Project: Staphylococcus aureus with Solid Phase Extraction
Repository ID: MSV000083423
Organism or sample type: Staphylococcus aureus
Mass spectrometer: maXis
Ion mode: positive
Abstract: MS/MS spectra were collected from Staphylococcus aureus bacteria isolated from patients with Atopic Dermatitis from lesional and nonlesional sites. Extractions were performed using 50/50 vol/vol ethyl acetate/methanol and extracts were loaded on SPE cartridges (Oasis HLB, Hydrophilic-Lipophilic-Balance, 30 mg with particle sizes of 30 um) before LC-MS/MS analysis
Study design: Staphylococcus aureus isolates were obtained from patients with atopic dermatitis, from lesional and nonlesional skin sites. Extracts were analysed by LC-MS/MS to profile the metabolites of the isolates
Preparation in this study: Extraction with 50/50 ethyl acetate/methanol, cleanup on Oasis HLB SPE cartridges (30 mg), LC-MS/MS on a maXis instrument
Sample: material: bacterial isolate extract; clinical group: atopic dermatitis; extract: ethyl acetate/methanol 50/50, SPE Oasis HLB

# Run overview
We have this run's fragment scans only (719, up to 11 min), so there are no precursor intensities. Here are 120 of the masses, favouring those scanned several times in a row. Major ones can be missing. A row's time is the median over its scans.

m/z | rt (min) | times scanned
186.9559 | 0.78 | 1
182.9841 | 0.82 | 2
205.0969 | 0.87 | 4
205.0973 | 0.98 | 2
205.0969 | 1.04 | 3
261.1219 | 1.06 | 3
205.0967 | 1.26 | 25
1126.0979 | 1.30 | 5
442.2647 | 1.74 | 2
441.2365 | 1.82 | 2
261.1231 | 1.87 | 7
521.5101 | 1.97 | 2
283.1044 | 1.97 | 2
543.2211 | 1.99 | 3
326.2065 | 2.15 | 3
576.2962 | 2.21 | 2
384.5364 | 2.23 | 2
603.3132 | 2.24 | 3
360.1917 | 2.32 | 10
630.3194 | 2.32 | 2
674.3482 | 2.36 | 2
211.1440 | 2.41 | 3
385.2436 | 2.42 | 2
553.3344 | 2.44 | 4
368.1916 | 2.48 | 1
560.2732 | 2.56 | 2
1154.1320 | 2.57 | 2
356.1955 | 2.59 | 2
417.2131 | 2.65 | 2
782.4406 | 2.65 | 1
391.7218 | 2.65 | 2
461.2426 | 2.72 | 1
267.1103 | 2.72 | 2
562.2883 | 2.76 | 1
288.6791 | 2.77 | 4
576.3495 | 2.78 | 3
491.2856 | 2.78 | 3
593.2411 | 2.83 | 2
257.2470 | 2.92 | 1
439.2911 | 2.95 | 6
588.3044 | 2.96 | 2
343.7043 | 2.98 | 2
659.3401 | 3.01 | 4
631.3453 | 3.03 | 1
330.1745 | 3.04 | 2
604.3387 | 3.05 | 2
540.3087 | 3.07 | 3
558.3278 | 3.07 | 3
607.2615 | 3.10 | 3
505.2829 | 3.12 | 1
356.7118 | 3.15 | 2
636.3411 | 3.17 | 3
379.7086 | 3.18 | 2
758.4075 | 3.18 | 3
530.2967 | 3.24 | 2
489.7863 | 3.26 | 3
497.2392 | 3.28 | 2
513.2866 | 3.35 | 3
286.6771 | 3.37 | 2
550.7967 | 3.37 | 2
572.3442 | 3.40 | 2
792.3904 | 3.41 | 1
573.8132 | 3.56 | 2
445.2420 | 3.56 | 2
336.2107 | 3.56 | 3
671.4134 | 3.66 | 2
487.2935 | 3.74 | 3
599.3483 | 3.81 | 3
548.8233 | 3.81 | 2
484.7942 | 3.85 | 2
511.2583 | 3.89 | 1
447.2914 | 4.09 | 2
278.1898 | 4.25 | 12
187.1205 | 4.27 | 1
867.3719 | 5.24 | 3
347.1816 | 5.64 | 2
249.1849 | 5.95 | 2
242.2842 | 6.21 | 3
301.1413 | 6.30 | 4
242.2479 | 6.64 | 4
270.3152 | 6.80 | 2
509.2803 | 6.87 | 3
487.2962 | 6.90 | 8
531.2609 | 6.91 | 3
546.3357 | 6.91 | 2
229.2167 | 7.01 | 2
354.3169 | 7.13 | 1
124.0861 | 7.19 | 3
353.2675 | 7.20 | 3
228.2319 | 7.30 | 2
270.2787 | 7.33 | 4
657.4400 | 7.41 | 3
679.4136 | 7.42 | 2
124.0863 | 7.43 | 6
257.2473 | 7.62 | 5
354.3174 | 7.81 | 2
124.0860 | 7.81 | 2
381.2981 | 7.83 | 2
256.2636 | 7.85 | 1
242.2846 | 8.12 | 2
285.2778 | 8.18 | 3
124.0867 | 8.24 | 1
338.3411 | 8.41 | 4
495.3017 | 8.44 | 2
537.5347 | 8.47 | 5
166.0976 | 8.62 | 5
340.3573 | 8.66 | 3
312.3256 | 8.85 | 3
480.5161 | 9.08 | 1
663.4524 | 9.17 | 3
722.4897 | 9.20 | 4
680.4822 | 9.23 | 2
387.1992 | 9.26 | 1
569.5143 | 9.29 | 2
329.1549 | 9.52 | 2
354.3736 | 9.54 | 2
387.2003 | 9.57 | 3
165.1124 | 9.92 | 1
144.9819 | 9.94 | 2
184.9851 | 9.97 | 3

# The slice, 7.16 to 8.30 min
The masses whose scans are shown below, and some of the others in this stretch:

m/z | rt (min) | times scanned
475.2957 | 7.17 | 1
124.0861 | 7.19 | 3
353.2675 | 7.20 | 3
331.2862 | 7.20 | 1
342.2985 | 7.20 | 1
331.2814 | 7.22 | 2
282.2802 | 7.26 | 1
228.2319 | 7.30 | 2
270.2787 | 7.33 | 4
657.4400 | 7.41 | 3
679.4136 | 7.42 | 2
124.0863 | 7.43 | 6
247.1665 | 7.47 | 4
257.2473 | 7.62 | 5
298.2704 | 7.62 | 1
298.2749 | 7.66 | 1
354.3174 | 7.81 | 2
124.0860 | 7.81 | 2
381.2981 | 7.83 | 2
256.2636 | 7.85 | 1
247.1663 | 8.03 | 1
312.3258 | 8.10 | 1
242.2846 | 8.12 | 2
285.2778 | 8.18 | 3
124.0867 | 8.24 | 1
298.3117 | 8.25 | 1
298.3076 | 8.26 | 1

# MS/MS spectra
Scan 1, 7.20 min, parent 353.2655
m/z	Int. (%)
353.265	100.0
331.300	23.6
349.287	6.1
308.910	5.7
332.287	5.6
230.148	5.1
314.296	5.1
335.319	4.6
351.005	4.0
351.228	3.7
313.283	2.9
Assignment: Ion formula probably C19H38NaO4+. Another ion of the same compound would help confirm this.

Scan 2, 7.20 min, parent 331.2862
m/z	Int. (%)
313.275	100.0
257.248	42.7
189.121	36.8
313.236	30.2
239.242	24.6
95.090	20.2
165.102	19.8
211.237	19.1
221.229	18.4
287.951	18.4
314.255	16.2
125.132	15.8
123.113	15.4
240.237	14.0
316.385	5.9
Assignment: A weak lead: MG 16:0, C19H38O4, [M+H]+. Much of the strong signal is not assigned to this ion.

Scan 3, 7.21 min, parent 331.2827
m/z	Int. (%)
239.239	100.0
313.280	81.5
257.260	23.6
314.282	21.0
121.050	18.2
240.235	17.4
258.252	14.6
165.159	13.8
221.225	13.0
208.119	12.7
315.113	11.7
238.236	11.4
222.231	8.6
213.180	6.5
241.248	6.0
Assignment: Ion formula probably C19H39O4+. Much of the strong signal is not assigned to this ion.

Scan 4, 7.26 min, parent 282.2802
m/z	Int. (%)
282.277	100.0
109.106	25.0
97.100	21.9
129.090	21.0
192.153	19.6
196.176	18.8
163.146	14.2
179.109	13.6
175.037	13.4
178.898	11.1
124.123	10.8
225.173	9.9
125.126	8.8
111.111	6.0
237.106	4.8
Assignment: The ion is C18H36NO+. This scan alone may not settle the call.

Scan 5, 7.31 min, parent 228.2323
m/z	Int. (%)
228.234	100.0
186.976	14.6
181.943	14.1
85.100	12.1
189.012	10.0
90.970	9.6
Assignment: Ion formula probably C14H30NO+.

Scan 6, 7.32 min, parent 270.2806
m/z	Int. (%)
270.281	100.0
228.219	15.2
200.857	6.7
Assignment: Ion formula probably C17H36NO+. This scan alone may not settle the call.

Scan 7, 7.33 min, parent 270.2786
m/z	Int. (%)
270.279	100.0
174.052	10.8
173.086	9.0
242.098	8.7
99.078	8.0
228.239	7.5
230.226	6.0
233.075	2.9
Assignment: Ion formula probably C17H36NO+. This scan alone may not settle the call.

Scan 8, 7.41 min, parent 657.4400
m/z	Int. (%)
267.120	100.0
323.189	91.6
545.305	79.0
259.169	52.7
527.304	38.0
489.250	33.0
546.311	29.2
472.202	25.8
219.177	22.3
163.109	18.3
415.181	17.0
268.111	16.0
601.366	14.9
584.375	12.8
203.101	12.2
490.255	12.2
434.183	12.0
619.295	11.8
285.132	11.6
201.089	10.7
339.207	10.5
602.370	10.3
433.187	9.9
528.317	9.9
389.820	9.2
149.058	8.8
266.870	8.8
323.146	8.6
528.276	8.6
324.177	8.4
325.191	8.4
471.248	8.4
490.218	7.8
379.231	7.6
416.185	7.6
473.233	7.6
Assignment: Tentatively CC(C)(C)c1cc(CCC(=O)OCC(CO)(CO)COC(=O)CCc2cc(C(C)(C)C)c(O)c(C(C)(C)C)c2)cc(C(C)(C)C)c1O (C39H60O8, [M+H]+). Estimated probability 0.54. Likely class: Benzene and substituted derivatives. This scan alone may not settle the call.
Structure candidates for C39H60O8 [M+H]+, most likely first: CC(C)(C)c1cc(CCC(=O)OCC(CO)(CO)COC(=O)CCc2cc(C(C)(C)C)c(O)c(C(C)(C)C)c2)cc(C(C)(C)C)c1O 0.54; CC(C)(C)c1cc(CCC(=O)OCC(C)(COC(=O)CCc2cc(C(C)(C)C)c(O)c(C(C)(C)C)c2)C(O)O)cc(C(C)(C)C)c1O 0.03; not listed 0.43
Annotated peaks: 149.058: C9H9O2+; 201.089: C13H13O2+; 259.169: C17H23O2+; 267.120: C14H19O5+; 285.132: C14H21O6+; 323.146: C17H23O6+; 339.207: C26H27+; 379.231: C18H35O8+; 433.187: C23H29O8+; 489.250: C27H37O8+; 545.305: C31H45O8+; 601.366: C35H53O8+ (loss of C4H8)

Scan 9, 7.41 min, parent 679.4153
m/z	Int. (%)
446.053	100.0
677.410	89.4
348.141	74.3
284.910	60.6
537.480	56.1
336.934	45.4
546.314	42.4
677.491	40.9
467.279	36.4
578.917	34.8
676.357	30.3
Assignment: Ion formula probably C39H60NaO8+. Another ion of the same compound would help confirm this.

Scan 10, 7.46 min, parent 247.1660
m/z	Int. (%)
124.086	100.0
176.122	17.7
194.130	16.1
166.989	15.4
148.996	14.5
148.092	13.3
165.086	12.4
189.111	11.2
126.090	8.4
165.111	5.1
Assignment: Possibly a dimer of the ion at 124.086. No formula scored well. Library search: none.

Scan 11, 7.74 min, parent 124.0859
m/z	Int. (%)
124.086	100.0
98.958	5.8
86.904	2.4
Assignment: Ion formula probably C6H10N3+. This scan alone may not settle the call.

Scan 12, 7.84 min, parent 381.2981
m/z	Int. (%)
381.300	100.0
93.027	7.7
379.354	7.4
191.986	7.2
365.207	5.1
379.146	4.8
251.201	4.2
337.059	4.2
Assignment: The ion is C21H42NaO4+. Another ion of the same compound would help confirm this.

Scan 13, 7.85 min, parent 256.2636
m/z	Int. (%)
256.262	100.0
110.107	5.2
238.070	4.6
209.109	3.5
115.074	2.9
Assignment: Ion formula probably C16H34NO+. This scan alone may not settle the call.

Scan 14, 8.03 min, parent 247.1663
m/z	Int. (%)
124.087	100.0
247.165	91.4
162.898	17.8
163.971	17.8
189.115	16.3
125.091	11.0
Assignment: The ion is C12H19N6+. This scan alone may not settle the call. Estimated probability 0.94.
Annotated peaks: 124.087: C6H10N3+; 189.115: C10H13N4+ (loss of C2H6N2); 247.165: C12H19N6+ (precursor)

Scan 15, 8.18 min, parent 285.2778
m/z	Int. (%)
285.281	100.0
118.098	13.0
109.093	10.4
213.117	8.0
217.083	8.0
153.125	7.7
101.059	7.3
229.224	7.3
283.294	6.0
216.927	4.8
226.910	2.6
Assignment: The ion is C18H37O2+. This scan alone may not settle the call.

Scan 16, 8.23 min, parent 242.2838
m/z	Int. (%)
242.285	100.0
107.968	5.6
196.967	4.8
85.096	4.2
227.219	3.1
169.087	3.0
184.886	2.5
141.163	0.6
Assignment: Ion formula probably C16H36N+.

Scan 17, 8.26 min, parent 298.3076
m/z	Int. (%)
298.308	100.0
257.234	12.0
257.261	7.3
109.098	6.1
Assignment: Ion formula probably C19H40NO+. This scan alone may not settle the call.

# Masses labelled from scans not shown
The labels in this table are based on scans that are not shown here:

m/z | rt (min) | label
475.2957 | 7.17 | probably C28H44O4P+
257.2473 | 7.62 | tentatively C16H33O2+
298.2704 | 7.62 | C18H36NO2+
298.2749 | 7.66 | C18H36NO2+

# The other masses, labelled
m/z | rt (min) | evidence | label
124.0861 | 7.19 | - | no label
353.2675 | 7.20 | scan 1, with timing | probably [M+Na]+ of the molecule that gives 331.2862 (tentatively MG 16:0)
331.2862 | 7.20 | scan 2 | tentatively MG 16:0, C19H38O4 [M+H]+ (the spectrum may be mixed)
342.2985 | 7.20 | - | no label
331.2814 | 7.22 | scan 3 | tentatively C19H39O4+ (the spectrum may be mixed)
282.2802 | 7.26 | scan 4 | probably C18H36NO+
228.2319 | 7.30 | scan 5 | tentatively C14H30NO+
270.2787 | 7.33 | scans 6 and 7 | tentatively C17H36NO+
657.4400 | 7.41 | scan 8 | tentatively CC(C)(C)c1cc(CCC(=O)OCC(CO)(CO)COC(=O)CCc2cc(C(C)(C)C)c(O)c(C(C)(C)C)c2)cc(C(C)(C)C)c1O, C39H60O8 [M+H]+, usually a lab contaminant
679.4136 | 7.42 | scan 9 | tentatively C39H60NaO8+
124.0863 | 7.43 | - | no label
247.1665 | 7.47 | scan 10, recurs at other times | no label (perhaps background, or a peak's tail)
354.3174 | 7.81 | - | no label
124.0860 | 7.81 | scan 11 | tentatively C6H10N3+
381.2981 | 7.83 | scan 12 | probably C21H42NaO4+
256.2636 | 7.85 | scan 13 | tentatively C16H34NO+
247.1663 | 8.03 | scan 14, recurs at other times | probably C12H19N6+ (perhaps background, or a peak's tail)
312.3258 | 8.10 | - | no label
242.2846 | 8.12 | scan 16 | tentatively C16H36N+
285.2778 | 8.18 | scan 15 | probably C18H37O2+
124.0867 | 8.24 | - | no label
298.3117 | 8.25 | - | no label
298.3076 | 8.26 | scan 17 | tentatively C19H40NO+

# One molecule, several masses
- At 7.20 min, 2 masses probably come from one molecule, tentatively MG 16:0 (C19H38O4): 331.2862 [M+H]+ and 353.2675 [M+Na]+.